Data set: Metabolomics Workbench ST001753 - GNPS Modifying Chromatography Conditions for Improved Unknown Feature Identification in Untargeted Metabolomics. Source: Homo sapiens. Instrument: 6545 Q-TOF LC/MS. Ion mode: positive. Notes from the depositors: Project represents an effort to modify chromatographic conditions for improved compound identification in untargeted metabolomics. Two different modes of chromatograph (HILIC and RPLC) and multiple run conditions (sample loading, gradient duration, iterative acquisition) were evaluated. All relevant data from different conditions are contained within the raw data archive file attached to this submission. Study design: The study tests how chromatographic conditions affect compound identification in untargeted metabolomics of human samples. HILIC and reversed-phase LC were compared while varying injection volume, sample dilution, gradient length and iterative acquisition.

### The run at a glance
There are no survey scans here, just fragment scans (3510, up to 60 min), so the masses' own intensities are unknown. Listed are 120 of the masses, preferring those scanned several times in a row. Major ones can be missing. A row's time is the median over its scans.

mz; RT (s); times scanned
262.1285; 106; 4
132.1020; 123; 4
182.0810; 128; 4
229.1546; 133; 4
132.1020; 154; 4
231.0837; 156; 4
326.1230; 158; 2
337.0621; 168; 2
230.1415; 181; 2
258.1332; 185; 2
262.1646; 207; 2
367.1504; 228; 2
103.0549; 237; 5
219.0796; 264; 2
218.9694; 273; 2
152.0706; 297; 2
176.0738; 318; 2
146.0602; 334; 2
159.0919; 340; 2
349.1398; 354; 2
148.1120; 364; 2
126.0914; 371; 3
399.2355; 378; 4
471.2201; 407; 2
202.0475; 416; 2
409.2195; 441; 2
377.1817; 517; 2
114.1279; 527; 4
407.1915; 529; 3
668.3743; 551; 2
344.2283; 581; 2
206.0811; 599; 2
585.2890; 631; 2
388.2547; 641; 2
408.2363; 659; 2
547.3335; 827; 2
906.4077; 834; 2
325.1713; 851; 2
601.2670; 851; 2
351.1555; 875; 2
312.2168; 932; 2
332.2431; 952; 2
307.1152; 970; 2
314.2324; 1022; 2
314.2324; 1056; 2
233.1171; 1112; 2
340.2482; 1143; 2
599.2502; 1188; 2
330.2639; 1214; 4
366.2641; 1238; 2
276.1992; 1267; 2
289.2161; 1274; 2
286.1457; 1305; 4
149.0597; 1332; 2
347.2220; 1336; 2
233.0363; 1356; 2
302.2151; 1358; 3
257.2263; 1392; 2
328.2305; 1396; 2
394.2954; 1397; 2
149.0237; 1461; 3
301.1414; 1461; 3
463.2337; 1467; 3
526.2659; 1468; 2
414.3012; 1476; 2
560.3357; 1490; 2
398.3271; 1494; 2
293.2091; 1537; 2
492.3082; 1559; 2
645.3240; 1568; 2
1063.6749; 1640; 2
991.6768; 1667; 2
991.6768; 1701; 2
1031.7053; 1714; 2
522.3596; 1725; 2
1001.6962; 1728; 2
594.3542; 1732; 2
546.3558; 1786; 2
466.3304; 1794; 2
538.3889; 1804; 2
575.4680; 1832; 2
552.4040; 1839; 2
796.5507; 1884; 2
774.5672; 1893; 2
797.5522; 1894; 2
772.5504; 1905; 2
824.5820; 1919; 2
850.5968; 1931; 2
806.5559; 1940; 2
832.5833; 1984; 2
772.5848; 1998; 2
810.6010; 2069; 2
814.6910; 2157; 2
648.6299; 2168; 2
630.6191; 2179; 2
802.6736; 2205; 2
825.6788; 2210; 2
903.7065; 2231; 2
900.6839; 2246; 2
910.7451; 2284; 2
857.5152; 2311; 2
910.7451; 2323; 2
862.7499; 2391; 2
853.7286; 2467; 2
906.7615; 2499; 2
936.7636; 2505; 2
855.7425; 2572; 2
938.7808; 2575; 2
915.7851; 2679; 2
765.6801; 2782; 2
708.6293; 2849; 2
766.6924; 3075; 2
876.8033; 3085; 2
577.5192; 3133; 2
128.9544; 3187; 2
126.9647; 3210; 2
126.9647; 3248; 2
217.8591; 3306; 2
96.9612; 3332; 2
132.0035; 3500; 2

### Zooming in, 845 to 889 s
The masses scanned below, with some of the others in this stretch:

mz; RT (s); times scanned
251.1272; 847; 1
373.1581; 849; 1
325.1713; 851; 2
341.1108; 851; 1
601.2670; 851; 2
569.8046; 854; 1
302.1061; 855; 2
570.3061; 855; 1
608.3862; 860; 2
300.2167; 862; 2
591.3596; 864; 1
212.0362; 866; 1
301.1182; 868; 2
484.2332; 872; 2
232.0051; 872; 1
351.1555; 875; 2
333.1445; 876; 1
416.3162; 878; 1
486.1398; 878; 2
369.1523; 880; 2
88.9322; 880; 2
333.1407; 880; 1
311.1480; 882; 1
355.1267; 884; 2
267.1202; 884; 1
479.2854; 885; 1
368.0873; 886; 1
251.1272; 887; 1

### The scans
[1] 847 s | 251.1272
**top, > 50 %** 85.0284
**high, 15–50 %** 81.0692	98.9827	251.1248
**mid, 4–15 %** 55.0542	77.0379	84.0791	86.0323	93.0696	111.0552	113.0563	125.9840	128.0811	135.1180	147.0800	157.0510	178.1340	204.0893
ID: The ion is C14H19O4+. (p = 0.91).
Fragment ions: 55.0542 = C4H7+; 77.0379 = C6H5+; 81.0692 = C6H9+; 85.0284 = C4H5O2+; 93.0696 = C7H9+; 147.0800 = C10H11O+; 178.1340 = C12H18O+•; 251.1248 = C14H19O4+ precursor

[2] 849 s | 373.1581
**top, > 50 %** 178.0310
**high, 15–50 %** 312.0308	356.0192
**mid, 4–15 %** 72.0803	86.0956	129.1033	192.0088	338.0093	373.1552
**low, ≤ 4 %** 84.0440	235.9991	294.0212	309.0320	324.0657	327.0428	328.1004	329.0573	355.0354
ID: Likely Desacetyldiltiazem, COc1ccc(C2Sc3ccccc3N(CCN(C)C)C(=O)C2O)cc1 (C20H24N2O3S, [M+H]+). (p = 0.81).
Fragment ions: 72.0803 = C4H10N+ (*CCN(C)C); 86.0956 = C5H12N+; 178.0310 = C9H8NOS+; 373.1552 = C20H25N2O3S+ precursor
Ranked candidates for C20H24N2O3S [M+H]+: Desacetyldiltiazem, COc1ccc(C2Sc3ccccc3N(CCN(C)C)C(=O)C2O)cc1 0.81; other 0.19

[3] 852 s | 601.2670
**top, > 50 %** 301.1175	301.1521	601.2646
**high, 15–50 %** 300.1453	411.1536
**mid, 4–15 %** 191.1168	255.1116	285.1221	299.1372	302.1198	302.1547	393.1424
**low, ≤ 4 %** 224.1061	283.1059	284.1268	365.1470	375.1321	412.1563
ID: Likely formula C33H36N4O7 ([M+H]+, ion C33H37N4O7+). (p = 0.94). Likely class: Tetrapyrroles and derivatives.
Fragment ions: 191.1168 = C11H15N2O+; 255.1116 = C15H15N2O2+; 283.1059 = C16H15N2O3+; 285.1221 = C16H17N2O3+; 299.1372 = C17H19N2O3+; 300.1453 = C14H22NO6+; 301.1175 = C16H17N2O4+; 393.1424 = C22H21N2O5+; 411.1536 = C22H23N2O6+; 601.2646 = C33H37N4O7+ precursor

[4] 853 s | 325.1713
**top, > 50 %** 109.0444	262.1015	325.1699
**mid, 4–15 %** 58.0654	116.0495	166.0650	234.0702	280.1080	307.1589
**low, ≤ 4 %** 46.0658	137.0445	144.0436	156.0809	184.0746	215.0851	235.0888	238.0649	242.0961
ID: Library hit: Citalopram; C20H21FN2O; [M+H]+; C(CCC1(c2ccc(F)cc2)OCc2cc(C#N)ccc21)N(C)C.
Fragment ions: 58.0654 = C3H8N+ dimethyliminium; 109.0444 = C7H6F+ fluorobenzyl; 144.0436 = C9H6NO+; 238.0649 = C15H9FNO+ (*C1(c2ccc(F)cc2)OCc2cc(C#N)ccc21); 242.0961 = C15H13FNO+ (loss of C5H9N); 262.1015 = C18H13FN+; 307.1589 = C20H20FN2+ (loss of H2O); 325.1699 = C20H22FN2O+ precursor

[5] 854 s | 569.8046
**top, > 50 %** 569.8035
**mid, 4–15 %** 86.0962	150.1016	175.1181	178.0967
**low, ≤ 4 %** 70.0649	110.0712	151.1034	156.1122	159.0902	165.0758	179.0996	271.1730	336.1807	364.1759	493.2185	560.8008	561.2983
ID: Small ions: 150.1016 C8H12N3+, 86.0962 C5H12N+, 70.0649 C4H8N+. Often a marker: 86.0962 (leucine or isoleucine immonium); isomers are possible.

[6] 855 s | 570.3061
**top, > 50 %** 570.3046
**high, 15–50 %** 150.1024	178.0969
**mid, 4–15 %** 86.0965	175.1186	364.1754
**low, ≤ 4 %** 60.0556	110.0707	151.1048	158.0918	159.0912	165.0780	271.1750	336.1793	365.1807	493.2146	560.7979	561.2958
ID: Small ions: 159.0912 C10H11N2+, 158.0918 C6H12N3O2+, 110.0707 C5H8N3+, 86.0965 C5H12N+. Often a marker: 86.0965 (leucine or isoleucine immonium); isomers are possible.

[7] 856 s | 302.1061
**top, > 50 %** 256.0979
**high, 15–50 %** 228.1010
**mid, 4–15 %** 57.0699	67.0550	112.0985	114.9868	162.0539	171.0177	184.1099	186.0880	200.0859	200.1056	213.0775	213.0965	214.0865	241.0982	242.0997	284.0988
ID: Small ions: 67.0550 C5H7+, 57.0699 C4H9+.

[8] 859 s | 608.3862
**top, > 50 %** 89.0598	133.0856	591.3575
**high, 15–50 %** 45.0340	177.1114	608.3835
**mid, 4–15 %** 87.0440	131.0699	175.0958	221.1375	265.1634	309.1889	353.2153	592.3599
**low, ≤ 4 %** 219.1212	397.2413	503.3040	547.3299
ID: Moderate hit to HO-PEG13-OH, C(COCCOCCOCCOCCOCCO)OCCOCCOCCOCCOCCOCCOCCO; C26H54O14 as [M+NH4]+. The formula is firmer than the structure.
Fragment ions: 87.0440 = C4H7O2+; 89.0598 = C4H9O2+; 133.0856 = C6H13O3+; 177.1114 = C8H17O4+; 219.1212 = C10H19O5+; 221.1375 = C10H21O5+; 265.1634 = C12H25O6+; 608.3835 = C26H58NO14+ precursor

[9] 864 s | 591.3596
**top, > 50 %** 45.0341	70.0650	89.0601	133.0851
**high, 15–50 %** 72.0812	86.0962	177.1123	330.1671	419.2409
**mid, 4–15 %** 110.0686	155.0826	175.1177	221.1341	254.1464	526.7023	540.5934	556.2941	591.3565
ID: Elutes with scan 8, and the two masses fit one molecule, C26H54O14, as [M+NH4]+ there and [M+H]+ here. From this scan alone: Small ions: 89.0601 C4H9O2+, 86.0962 C5H12N+, 72.0812 C4H10N+, 70.0650 C4H8N+, 45.0341 C2H5O+. Often a marker: 89.0601 (polyethylene glycol unit), 86.0962 (leucine or isoleucine immonium), 70.0650 (proline immonium); isomers are possible.

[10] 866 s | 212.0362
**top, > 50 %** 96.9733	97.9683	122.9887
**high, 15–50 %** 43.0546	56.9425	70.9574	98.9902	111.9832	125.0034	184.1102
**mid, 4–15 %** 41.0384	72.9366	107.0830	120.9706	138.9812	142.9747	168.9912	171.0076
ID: Reads as inorganic or metal-containing ion. (p = 0.80)

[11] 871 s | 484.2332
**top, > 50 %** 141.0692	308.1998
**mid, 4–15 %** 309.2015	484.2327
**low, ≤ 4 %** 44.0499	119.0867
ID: [M+H]+ of C27H33NO7; a weak lead is CN(CC=CC#CC(C)(C)COC1OC(C(=O)O)C(O)C(O)C1O)Cc1cccc2ccccc12 or something close to it. (p = 0.64).
Fragment ions: 141.0692 = C11H9+; 308.1998 = C21H26NO+; 484.2327 = C27H34NO7+ precursor

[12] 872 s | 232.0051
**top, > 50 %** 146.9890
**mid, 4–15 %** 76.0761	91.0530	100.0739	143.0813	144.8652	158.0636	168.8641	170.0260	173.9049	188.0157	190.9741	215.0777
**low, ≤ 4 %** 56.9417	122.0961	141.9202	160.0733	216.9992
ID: Neutral losses: CO2 to 188.0157.

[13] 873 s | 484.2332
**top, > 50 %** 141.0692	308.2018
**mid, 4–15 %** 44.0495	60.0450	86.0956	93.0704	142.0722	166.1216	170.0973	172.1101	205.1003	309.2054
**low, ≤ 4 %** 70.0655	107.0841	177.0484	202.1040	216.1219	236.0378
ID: [M+H]+ of C27H33NO7; a weak lead is CN(CC=CC#CC(C)(C)COC1OC(C(=O)O)C(O)C(O)C1O)Cc1cccc2ccccc12 or something close to it. (p = 0.61).
Fragment ions: 44.0495 = C2H6N+; 60.0450 = C2H6NO+; 86.0956 = C5H12N+; 93.0704 = C7H9+; 141.0692 = C11H9+; 166.1216 = C10H16NO+; 205.1003 = C16H13+; 308.2018 = C21H26NO+

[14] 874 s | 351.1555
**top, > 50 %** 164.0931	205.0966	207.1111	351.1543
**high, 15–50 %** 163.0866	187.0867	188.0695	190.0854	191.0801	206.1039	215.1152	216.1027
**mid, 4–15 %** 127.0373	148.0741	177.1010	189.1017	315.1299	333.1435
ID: Tentative composition C17H23N2O6+. This spectrum alone may not be enough to confirm it. (p = 0.56).
Fragment ions: 163.0866 = C9H11N2O+; 164.0931 = C9H12N2O+•; 177.1010 = C10H13N2O+; 187.0867 = C11H11N2O+; 188.0695 = C11H10NO2+; 189.1017 = C11H13N2O+; 190.0854 = C11H12NO2+; 191.0801 = C10H11N2O2+; 205.0966 = C11H13N2O2+; 206.1039 = C11H14N2O2+•; 207.1111 = C11H15N2O2+; 216.1027 = C13H14NO2+; 333.1435 = C17H21N2O5+ (loss of H2O); 351.1543 = C17H23N2O6+ precursor

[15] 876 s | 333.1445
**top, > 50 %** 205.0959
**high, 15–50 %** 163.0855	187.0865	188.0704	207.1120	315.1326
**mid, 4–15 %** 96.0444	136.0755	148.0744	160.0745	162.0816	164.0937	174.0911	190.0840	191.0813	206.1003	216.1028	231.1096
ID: Likely calcium adduct ion: CaC11H25N4O5+. (p = 0.60)

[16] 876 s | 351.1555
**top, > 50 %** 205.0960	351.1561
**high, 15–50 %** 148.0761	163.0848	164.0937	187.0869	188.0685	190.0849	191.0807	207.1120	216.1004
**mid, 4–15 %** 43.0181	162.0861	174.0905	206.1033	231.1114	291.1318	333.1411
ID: Neutral losses: C6H10O4 to 205.0960, C8H13NO5 to 148.0761. Small ions: 43.0181 C2H3O+.

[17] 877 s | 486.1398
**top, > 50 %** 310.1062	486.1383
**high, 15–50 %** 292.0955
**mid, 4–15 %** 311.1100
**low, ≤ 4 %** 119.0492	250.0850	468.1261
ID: [M+H]+ of C24H23NO10; a weak lead is O=C(CCc1nc(-c2ccc(O)cc2)c(-c2ccccc2)o1)OC1OC(C(=O)O)C(O)C(O)C1O or something close to it. (p = 0.52).
Fragment ions: 292.0955 = C18H14NO3+; 310.1062 = C18H16NO4+; 486.1383 = C24H24NO10+ precursor
Ranked candidates for C24H23NO10 [M+H]+: O=C(CCc1nc(-c2ccc(O)cc2)c(-c2ccccc2)o1)OC1OC(C(=O)O)C(O)C(O)C1O 0.36; O=C(O)CCc1nc(-c2ccc(OC3OC(C(=O)O)C(O)C(O)C3O)cc2)c(-c2ccccc2)o1 0.14; other 0.50

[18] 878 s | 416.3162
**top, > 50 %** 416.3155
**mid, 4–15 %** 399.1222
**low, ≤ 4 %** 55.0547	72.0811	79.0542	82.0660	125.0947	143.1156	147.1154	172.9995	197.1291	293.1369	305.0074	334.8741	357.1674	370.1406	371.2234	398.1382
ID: Tentative composition C26H42NO3+.

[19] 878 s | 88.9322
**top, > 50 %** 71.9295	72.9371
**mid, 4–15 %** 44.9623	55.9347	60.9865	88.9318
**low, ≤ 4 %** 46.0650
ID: Reads as inorganic or metal-containing ion. (p = 0.80)

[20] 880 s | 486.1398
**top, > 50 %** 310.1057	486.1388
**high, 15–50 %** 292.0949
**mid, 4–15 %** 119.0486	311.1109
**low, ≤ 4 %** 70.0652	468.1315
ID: [M+H]+ of C24H23NO10; a weak lead is O=C(CCc1nc(-c2ccc(O)cc2)c(-c2ccccc2)o1)OC1OC(C(=O)O)C(O)C(O)C1O or something close to it. (p = 0.52).
Fragment ions: 119.0486 = C8H7O+; 292.0949 = C18H14NO3+; 310.1057 = C18H16NO4+; 486.1388 = C24H24NO10+ precursor
Ranked candidates for C24H23NO10 [M+H]+: O=C(CCc1nc(-c2ccc(O)cc2)c(-c2ccccc2)o1)OC1OC(C(=O)O)C(O)C(O)C1O 0.36; O=C(O)CCc1nc(-c2ccc(OC3OC(C(=O)O)C(O)C(O)C3O)cc2)c(-c2ccccc2)o1 0.14; other 0.50

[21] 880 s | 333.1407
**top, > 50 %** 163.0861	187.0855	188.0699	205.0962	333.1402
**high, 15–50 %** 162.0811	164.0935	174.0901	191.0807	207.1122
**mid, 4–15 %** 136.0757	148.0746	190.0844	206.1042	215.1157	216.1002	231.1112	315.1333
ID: Small ions: 136.0757 C8H10NO+.

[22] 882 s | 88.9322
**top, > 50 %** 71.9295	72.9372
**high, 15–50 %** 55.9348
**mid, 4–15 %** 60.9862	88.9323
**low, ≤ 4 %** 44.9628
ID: Reads as inorganic or metal-containing ion. (p = 0.80)

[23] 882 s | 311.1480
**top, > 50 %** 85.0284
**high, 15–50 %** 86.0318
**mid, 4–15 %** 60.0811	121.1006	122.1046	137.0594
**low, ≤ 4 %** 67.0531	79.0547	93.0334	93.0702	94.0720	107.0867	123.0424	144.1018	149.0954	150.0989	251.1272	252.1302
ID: Small ions: 121.1006 C9H13+, 85.0284 C4H5O2+, 60.0811 C3H10N+. Often a marker: 85.0284 (the acylcarnitine marker); isomers are possible.

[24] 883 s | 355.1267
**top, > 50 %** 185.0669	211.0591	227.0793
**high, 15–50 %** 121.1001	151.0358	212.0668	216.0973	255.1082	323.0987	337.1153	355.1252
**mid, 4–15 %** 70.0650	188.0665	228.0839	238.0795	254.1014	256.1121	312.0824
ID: Neutral losses: H2O to 337.1153, CH4O to 323.0987. Small ions: 70.0650 C4H8N+. Formula candidates: C17H20N2NaO5+ 0.21.

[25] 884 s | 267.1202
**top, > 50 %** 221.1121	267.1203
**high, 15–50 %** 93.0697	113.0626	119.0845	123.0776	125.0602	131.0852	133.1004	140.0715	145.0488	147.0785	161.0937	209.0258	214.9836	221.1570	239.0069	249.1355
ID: Tentative composition C12H20NaO5+.

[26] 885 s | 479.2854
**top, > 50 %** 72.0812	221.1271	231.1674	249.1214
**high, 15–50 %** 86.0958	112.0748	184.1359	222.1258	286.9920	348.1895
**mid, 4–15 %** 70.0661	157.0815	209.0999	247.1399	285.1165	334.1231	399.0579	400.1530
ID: Small ions: 86.0958 C5H12N+, 72.0812 C4H10N+. Often a marker: 86.0958 (leucine or isoleucine immonium); isomers are possible.

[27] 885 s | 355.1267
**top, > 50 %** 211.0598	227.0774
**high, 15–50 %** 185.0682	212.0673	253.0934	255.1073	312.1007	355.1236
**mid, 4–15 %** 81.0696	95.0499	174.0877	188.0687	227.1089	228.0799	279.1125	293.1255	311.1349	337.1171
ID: Neutral losses: CO2 to 311.1349. Small ions: 95.0499 C6H7O+, 81.0696 C6H9+. Formula candidates: C17H20N2NaO5+ 0.18.

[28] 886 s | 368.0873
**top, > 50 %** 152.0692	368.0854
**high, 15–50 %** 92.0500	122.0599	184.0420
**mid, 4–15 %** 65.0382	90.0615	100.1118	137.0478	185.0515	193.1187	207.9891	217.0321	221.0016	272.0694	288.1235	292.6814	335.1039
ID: C16H15F2N3O3S, seen as [M+H]+; assigned to Pantoprazole sulfide, COc1ccnc(CSc2nc3ccc(OC(F)F)cc3[nH]2)c1OC.

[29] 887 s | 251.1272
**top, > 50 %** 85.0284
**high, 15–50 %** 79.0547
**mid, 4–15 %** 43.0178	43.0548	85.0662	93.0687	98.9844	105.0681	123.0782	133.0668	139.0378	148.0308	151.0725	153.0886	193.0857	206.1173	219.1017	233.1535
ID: Likely formula C14H18O4 ([M+H]+, ion C14H19O4+). (p = 0.77).
Fragment ions: 43.0178 = C2H3O+; 43.0548 = C3H7+; 79.0547 = C6H7+; 85.0284 = C4H5O2+; 93.0687 = C7H9+; 139.0378 = C7H7O3+; 193.0857 = C11H13O3+ (loss of C3H6O); 219.1017 = C13H15O3+ (loss of CH4O)

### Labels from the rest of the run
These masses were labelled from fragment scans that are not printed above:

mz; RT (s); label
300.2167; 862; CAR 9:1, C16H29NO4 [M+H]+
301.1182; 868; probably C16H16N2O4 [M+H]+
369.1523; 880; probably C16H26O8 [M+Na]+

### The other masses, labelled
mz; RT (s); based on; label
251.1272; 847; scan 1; C14H19O4+
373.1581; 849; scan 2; likely Desacetyldiltiazem, C20H24N2O3S [M+H]+
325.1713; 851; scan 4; putatively Citalopram, C20H21FN2O [M+H]+
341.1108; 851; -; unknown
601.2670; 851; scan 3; probably C33H36N4O7 [M+H]+
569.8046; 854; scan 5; unknown
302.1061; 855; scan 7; unknown
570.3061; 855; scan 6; unknown
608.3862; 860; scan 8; tentatively HO-PEG13-OH or an isomer, C26H54O14 [M+NH4]+, usually a lab contaminant
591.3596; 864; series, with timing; probably [M+H]+ of the molecule that gives 608.3862 (tentatively HO-PEG13-OH or an isomer), usually a lab contaminant
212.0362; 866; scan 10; probably an inorganic or metal-containing ion
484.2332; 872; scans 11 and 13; tentatively CN(CC=CC#CC(C)(C)COC1OC(C(=O)O)C(O)C(O)C1O)Cc1cccc2ccccc12 or an isomer, C27H33NO7 [M+H]+
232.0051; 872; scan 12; unknown
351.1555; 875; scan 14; tentatively C17H23N2O6+
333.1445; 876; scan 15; probably a calcium adduct ion
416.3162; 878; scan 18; tentatively C26H42NO3+
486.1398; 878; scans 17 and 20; tentatively O=C(CCc1nc(-c2ccc(O)cc2)c(-c2ccccc2)o1)OC1OC(C(=O)O)C(O)C(O)C1O or an isomer, C24H23NO10 [M+H]+
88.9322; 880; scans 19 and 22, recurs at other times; probably an inorganic or metal-containing ion (perhaps background, or a peak's tail)
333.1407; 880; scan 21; unknown
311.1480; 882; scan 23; unknown
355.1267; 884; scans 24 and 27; unknown
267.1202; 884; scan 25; tentatively C12H20NaO5+
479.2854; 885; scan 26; unknown
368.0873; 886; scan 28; likely Pantoprazole sulfide, C16H15F2N3O3S [M+H]+
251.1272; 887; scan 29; probably C14H18O4 [M+H]+

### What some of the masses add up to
- At 860 s, 2 masses probably come from one molecule, tentatively HO-PEG13-OH or an isomer (C26H54O14), usually a lab contaminant: 608.3862 [M+NH4]+ and 591.3596 [M+H]+.